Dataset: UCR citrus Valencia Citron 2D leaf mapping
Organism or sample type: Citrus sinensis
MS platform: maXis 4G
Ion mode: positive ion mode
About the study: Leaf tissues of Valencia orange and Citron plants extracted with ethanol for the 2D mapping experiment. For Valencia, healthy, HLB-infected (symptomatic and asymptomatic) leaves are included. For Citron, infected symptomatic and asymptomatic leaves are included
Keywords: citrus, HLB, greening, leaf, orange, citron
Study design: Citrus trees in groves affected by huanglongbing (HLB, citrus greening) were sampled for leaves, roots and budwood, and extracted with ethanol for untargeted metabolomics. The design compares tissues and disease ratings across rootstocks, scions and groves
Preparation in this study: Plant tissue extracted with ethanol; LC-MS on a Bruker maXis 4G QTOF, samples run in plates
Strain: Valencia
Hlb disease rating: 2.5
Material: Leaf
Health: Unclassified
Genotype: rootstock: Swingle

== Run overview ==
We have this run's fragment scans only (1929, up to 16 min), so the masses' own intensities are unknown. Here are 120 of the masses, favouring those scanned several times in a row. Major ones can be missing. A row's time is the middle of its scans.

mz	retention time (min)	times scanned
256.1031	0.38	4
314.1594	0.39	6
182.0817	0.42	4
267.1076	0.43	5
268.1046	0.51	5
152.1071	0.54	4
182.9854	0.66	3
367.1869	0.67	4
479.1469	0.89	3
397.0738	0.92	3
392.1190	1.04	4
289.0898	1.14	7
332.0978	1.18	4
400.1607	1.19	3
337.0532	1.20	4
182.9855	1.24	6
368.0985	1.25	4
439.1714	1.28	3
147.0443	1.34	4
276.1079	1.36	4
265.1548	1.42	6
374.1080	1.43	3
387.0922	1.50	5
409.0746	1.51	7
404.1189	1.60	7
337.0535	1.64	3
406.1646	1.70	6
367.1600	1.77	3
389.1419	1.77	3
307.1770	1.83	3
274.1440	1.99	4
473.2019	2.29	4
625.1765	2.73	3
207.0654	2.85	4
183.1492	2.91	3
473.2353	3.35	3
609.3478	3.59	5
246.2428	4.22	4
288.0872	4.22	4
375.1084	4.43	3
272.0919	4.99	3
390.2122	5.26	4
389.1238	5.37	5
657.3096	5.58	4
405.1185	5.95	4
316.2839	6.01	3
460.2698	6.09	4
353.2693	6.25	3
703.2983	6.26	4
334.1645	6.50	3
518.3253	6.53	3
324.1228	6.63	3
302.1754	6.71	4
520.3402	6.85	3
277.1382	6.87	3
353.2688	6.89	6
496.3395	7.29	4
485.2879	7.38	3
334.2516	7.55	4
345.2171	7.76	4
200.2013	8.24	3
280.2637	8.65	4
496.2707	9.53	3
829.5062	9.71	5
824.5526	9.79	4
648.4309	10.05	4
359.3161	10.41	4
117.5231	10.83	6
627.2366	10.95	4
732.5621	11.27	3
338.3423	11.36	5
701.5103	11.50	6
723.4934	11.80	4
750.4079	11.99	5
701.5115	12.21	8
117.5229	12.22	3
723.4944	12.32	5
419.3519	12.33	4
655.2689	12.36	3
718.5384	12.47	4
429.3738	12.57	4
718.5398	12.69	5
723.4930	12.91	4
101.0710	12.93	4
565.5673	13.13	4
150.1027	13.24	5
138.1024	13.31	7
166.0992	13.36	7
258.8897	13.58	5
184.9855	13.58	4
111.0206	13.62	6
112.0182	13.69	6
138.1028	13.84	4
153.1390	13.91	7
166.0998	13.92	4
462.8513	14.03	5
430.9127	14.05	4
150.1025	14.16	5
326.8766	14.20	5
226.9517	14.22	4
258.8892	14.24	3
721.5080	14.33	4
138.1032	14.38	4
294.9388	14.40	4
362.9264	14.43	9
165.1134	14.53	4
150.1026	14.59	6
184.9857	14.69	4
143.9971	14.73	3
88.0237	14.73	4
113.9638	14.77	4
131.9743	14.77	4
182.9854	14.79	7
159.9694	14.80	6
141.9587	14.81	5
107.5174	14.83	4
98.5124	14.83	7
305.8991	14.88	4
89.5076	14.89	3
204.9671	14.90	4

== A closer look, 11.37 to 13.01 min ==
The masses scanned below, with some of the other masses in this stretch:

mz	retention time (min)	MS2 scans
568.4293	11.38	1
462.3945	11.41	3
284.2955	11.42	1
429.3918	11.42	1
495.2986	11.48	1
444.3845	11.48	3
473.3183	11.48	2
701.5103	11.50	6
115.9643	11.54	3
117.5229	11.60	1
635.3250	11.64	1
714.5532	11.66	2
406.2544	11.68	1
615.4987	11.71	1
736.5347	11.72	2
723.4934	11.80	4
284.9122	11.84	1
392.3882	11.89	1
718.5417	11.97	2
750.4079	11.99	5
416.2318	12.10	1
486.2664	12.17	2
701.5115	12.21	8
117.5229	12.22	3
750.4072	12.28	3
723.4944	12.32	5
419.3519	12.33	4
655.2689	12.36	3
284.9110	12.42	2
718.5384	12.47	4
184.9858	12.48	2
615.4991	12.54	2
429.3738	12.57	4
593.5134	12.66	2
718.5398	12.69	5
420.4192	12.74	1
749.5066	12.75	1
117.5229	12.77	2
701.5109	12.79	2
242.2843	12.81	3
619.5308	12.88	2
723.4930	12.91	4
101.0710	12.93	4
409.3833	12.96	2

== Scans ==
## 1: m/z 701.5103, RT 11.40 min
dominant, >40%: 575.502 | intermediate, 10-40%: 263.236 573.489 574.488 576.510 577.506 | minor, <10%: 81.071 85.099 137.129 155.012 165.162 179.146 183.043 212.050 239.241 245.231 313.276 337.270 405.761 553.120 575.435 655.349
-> C39H74O8P+; most likely C39H73O8P as [M+H]+. No structure assigned. Estimated probability 0.74. Likely class: Glycerophospholipids.
Annotated peaks:
  81.071: C6H9+
  183.043: C5H12O5P+
  263.236: C18H31O+
  573.489: C37H65O4+
  575.502: C37H67O4+ loss of C2H7O4P
  576.510: C37H68O4+•

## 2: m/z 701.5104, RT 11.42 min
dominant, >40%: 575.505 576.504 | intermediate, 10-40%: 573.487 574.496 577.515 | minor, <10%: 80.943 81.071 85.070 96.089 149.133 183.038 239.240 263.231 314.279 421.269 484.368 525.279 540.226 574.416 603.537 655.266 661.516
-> C39H74O8P+; most likely C39H73O8P as [M+H]+. No structure assigned. Estimated probability 0.75. Likely class: Glycerophospholipids.
Annotated peaks:
  149.133: C11H17+
  573.487: C37H65O4+
  574.496: C37H66O4+•
  575.505: C37H67O4+ loss of C2H7O4P

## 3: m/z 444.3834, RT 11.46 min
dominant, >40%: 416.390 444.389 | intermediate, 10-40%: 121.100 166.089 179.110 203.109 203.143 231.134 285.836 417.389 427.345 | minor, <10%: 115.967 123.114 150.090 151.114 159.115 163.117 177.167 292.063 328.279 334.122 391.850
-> Neutral losses: CO to 416.390.

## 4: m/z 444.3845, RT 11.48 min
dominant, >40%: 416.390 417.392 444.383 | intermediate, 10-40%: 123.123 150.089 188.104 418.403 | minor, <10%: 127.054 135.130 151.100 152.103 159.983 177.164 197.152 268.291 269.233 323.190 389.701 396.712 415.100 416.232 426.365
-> Tentative composition C29H50NO2+.

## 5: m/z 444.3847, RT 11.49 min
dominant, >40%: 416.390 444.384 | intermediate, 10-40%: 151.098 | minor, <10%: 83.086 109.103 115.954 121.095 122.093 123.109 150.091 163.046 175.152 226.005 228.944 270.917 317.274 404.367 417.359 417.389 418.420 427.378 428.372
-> Tentative composition C29H50NO2+. Estimated probability 0.63.
Annotated peaks:
  83.086: C6H11+
  150.091: C9H12NO+
  416.390: C28H50NO+ loss of CO
  444.384: precursor

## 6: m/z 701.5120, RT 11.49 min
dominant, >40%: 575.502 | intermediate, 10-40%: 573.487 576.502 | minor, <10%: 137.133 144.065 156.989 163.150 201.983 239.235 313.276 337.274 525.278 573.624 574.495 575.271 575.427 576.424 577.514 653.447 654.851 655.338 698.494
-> C39H74O8P+; most likely C39H73O8P as [M+H]+. No structure assigned. Estimated probability 0.74. Likely class: Glycerophospholipids.
Annotated peaks:
  313.276: C19H37O3+
  337.274: C21H37O3+
  573.487: C37H65O4+
  575.502: C37H67O4+ loss of C2H7O4P

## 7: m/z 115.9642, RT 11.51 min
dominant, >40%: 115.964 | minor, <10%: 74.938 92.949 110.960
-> Likely inorganic or metal-containing ion. Estimated probability 0.80.

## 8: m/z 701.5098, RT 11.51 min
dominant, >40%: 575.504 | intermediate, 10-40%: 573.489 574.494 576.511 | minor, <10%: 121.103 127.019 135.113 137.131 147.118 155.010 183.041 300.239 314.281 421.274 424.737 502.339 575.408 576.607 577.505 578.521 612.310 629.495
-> C39H74O8P+; most likely C39H73O8P as [M+H]+. No structure assigned. Estimated probability 0.74. Likely class: Glycerophospholipids.
Annotated peaks:
  573.489: C37H65O4+
  575.408: C31H60O7P+ loss of C8H14O
  575.504: C37H67O4+ loss of C2H7O4P
  576.511: C37H68O4+•

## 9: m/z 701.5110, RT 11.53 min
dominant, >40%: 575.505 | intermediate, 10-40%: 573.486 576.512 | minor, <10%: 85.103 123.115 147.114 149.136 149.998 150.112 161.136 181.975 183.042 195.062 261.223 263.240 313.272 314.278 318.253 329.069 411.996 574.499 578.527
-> C39H74O8P+; most likely C39H73O8P as [M+H]+. No structure assigned. Estimated probability 0.74. Likely class: Glycerophospholipids.
Annotated peaks:
  183.042: C5H12O5P+
  573.486: C37H65O4+
  575.505: C37H67O4+ loss of C2H7O4P
  576.512: C37H68O4+•

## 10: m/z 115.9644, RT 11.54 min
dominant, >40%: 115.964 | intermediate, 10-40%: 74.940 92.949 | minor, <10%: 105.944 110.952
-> Likely inorganic or metal-containing ion. Estimated probability 0.65.

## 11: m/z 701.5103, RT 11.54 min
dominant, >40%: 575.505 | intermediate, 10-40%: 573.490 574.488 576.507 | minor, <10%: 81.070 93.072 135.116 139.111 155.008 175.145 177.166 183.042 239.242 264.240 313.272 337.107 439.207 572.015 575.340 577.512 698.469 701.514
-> [M+H]+ of C39H73O8P; a weak lead is 1-palmitoyl-2-linoleoyl-glycero-3-phosphoethanol, CCCCCC=CCC=CCCCCCCCC(=O)OC(COC(=O)CCCCCCCCCCCCCCC)COP(=O)(O)OCC or something close to it. Another ion of the same compound would help confirm this. Estimated probability 0.59.
Annotated peaks:
  183.042: C5H12O5P+
  573.490: C37H65O4+
  575.505: C37H67O4+ loss of C2H7O4P
  701.514: precursor

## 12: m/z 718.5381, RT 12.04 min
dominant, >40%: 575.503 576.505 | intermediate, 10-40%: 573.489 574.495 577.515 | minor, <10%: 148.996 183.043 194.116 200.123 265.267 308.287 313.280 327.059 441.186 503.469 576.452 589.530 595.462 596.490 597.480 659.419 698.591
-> The ion is C39H77NO8P+. Estimated probability 0.93. Likely class: Glycerophospholipids.
Annotated peaks:
  183.043: C5H12O5P+
  503.469: C30H63O5+
  573.489: C37H65O4+
  575.503: C37H67O4+
Structure candidates for C39H73O8P [M+NH4]+, most likely first:
  1-palmitoyl-2-linoleoyl-glycero-3-phosphoethanol, CCCCCC=CCC=CCCCCCCCC(=O)OC(COC(=O)CCCCCCCCCCCCCCC)COP(=O)(O)OCC: 0.21
  other: 0.79

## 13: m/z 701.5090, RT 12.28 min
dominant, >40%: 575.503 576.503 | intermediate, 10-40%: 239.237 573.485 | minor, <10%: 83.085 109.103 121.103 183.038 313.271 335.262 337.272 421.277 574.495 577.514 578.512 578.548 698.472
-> [M+H]+ of C39H73O8P; a weak lead is 1-palmitoyl-2-linoleoyl-glycero-3-phosphoethanol, CCCCCC=CCC=CCCCCCCCC(=O)OC(COC(=O)CCCCCCCCCCCCCCC)COP(=O)(O)OCC or something close to it. Estimated probability 0.55. Likely class: Glycerophospholipids. A better scan would help confirm this.
Annotated peaks:
  239.237: C16H31O+
  575.503: C37H67O4+ loss of C2H7O4P

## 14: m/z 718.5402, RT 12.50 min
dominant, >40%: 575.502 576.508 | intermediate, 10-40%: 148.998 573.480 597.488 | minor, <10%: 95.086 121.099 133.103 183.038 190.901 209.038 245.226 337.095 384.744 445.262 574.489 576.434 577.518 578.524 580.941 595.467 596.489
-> The ion is C39H77NO8P+. Estimated probability 0.91. Likely class: Glycerophospholipids.
Annotated peaks:
  95.086: C7H11+
  245.226: C18H29+
  575.502: C37H67O4+
  577.518: C37H69O4+ loss of C2H8NO4P
  597.488: C32H70O7P+ loss of C7H7NO

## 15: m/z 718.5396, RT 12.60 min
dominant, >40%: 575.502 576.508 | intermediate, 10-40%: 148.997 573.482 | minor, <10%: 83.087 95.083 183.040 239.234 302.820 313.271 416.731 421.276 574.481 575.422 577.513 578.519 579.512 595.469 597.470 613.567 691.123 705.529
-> The ion is C39H77NO8P+. Estimated probability 0.98. Likely class: Glycerophospholipids.
Annotated peaks:
  575.502: C37H67O4+
  579.512: C33H72O5P+ loss of C6H5NO3

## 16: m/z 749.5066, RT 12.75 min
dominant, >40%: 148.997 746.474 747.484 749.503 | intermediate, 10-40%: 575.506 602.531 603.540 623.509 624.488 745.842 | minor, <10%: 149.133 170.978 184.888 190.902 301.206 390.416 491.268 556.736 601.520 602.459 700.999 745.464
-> Fragments with one fitting formula: 149.133 C11H17+.

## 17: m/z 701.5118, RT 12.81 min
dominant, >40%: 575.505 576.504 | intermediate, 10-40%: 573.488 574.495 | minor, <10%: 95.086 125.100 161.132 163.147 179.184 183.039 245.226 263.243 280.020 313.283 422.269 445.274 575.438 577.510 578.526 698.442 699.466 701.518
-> C39H74O8P+; most likely C39H73O8P as [M+H]+. No structure assigned. Estimated probability 0.74. Likely class: Glycerophospholipids.
Annotated peaks:
  95.086: C7H11+
  573.488: C37H65O4+
  574.495: C37H66O4+•
  575.505: C37H67O4+ loss of C2H7O4P
  701.518: precursor

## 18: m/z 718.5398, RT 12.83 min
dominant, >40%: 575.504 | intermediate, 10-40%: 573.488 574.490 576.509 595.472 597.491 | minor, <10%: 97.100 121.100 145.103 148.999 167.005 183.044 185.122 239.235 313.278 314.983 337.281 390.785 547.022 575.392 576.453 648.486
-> Likely 1-palmitoyl-2-linoleoyl-glycero-3-phosphoethanol, CCCCCC=CCC=CCCCCCCCC(=O)OC(COC(=O)CCCCCCCCCCCCCCC)COP(=O)(O)OCC or a close isomer (C39H73O8P, [M+NH4]+). Estimated probability 0.75. Likely class: Glycerophospholipids.
Annotated peaks:
  183.044: C12H7O2+
  573.488: C37H65O4+
  575.504: C37H67O4+
  595.472: C32H68O7P+ loss of C7H9NO
Structure candidates for C39H73O8P [M+NH4]+, most likely first:
  1-palmitoyl-2-linoleoyl-glycero-3-phosphoethanol, CCCCCC=CCC=CCCCCCCCC(=O)OC(COC(=O)CCCCCCCCCCCCCCC)COP(=O)(O)OCC: 0.31
  other: 0.69

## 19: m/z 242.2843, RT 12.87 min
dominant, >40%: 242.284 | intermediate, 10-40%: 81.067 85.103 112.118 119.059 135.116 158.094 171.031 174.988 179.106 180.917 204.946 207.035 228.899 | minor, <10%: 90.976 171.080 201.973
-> Tentative composition C16H36N+. Some main peaks are unassigned, so the spectrum may be mixed.

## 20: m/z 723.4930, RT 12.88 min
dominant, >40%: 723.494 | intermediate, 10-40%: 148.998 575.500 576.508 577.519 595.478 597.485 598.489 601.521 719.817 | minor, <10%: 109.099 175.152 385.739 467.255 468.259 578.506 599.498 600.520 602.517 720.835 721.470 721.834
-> Likely 1-palmitoyl-2-linoleoyl-glycero-3-phosphoethanol, CCCCCC=CCC=CCCCCCCCC(=O)OC(COC(=O)CCCCCCCCCCCCCCC)COP(=O)(O)OCC or a close isomer (C39H73O8P, [M+Na]+). Estimated probability 0.75. Likely class: Glycerophospholipids.
Annotated peaks:
  148.998: C2H7NaO4P+
  467.255: C23H41NaO6P+
  575.500: C35H68NaO4+ loss of C4H5O4P
  723.494: precursor
Structure candidates for C39H73O8P [M+Na]+, most likely first:
  1-palmitoyl-2-linoleoyl-glycero-3-phosphoethanol, CCCCCC=CCC=CCCCCCCCC(=O)OC(COC(=O)CCCCCCCCCCCCCCC)COP(=O)(O)OCC: 0.20
  CCCC=CCC=CCCCCCCCC(=O)OC(COC(=O)CCCCCCCCCCCCCCCCC)COP(=O)(O)OCC: 0.04
  CCCCCC=CCC=CCCCCCCCC(=O)OC(COC(=O)C(C)CCCCCCCCCCCCC)COP(=O)(O)OCC: 0.04
  CCCCC=CCC=CCCCCCCCC(=O)OC(COC(=O)CCCCCCCCCCCCCCCC)COP(=O)(O)OCC: 0.04
  CCCCCC=CCC=CCCCCCCCCCCCC(=O)OC(COC(=O)CCCCCCCCCCC)COP(=O)(O)OCC: 0.04
  other: 0.64

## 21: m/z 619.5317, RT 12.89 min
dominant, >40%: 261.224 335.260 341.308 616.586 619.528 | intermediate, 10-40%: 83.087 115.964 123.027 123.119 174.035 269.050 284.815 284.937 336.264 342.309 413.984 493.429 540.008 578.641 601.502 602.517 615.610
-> Tentative composition C39H71O5+. Some main peaks are unassigned, so the spectrum may be mixed.

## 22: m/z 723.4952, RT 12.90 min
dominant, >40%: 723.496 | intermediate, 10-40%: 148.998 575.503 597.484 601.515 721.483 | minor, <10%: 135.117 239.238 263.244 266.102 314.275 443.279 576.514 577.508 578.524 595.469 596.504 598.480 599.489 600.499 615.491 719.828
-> [M+Na]+ of C39H73O8P; a weak lead is 1-palmitoyl-2-linoleoyl-glycero-3-phosphoethanol, CCCCCC=CCC=CCCCCCCCC(=O)OC(COC(=O)CCCCCCCCCCCCCCC)COP(=O)(O)OCC or something close to it. Estimated probability 0.58. Likely class: Glycerophospholipids.
Annotated peaks:
  135.117: C10H15+
  148.998: C2H7NaO4P+
  239.238: C16H31O+
  576.514: C37H68O4+•
  601.515: C37H70NaO4+ loss of C2H3O4P
  615.491: C37H69NaO3P+ loss of C2H4O5
  723.496: precursor
Structure candidates for C39H73O8P [M+Na]+, most likely first:
  1-palmitoyl-2-linoleoyl-glycero-3-phosphoethanol, CCCCCC=CCC=CCCCCCCCC(=O)OC(COC(=O)CCCCCCCCCCCCCCC)COP(=O)(O)OCC: 0.31
  other: 0.69

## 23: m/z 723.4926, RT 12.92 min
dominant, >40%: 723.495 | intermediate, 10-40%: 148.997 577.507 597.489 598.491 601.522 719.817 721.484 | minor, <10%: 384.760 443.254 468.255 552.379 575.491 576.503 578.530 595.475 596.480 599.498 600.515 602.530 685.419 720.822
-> Tentative composition C39H73NaO8P+. A better scan would help confirm this.

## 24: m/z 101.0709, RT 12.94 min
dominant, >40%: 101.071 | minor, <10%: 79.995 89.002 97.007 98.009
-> Tentative composition C4H9N2O+. A better scan would help confirm this.

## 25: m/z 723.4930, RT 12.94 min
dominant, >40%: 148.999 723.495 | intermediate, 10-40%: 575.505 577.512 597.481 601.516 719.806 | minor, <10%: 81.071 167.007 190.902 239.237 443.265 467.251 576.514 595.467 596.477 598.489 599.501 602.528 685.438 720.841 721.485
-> Tentative composition C39H73NaO8P+. A better scan would help confirm this.

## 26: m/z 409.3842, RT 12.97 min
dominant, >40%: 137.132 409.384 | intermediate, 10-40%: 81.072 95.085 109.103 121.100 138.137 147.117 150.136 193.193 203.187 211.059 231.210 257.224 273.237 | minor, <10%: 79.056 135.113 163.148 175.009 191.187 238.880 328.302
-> The ion is C30H49+. A better scan would help confirm this.

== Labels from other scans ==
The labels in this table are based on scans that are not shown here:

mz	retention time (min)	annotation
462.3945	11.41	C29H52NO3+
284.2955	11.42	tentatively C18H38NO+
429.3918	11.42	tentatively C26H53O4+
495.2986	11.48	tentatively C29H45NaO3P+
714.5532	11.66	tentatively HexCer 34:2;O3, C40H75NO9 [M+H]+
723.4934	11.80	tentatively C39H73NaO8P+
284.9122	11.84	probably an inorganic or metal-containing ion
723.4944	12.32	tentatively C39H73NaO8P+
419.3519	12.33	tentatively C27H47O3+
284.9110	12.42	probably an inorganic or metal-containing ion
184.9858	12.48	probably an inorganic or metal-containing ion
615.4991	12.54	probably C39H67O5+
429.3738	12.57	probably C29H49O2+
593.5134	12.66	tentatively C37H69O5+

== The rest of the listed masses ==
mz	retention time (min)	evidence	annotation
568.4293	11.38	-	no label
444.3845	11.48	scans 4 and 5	tentatively C29H50NO2+
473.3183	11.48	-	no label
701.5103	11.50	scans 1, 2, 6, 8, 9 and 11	tentatively 1-palmitoyl-2-linoleoyl-glycero-3-phosphoethanol or an isomer, C39H73O8P [M+H]+
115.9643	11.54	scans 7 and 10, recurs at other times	probably an inorganic or metal-containing ion (perhaps background, or a peak's tail)
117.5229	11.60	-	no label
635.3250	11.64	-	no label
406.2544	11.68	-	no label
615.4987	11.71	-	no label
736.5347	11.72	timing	probably [M+Na]+ of the molecule that gives 714.5532 (tentatively HexCer 34:2;O3)
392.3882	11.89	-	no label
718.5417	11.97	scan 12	C39H77NO8P+
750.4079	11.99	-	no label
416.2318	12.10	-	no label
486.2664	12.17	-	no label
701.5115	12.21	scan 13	tentatively 1-palmitoyl-2-linoleoyl-glycero-3-phosphoethanol or an isomer, C39H73O8P [M+H]+
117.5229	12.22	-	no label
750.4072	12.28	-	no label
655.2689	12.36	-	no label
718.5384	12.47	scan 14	C39H77NO8P+
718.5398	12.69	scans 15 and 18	likely 1-palmitoyl-2-linoleoyl-glycero-3-phosphoethanol or an isomer, C39H73O8P [M+NH4]+
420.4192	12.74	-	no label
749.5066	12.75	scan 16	no label
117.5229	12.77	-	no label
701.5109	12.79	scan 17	probably C39H73O8P [M+H]+
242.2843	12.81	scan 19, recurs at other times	tentatively C16H36N+ (the spectrum may be mixed) (perhaps background, or a peak's tail)
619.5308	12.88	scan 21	tentatively C39H71O5+ (the spectrum may be mixed)
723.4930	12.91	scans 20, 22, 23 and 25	likely 1-palmitoyl-2-linoleoyl-glycero-3-phosphoethanol or an isomer, C39H73O8P [M+Na]+
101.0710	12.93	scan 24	tentatively C4H9N2O+
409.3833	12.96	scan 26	probably C30H49+

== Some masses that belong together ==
- At 11.66 min, 2 masses probably come from one molecule, tentatively HexCer 34:2;O3 (C40H75NO9): 714.5532 [M+H]+ and 736.5347 [M+Na]+.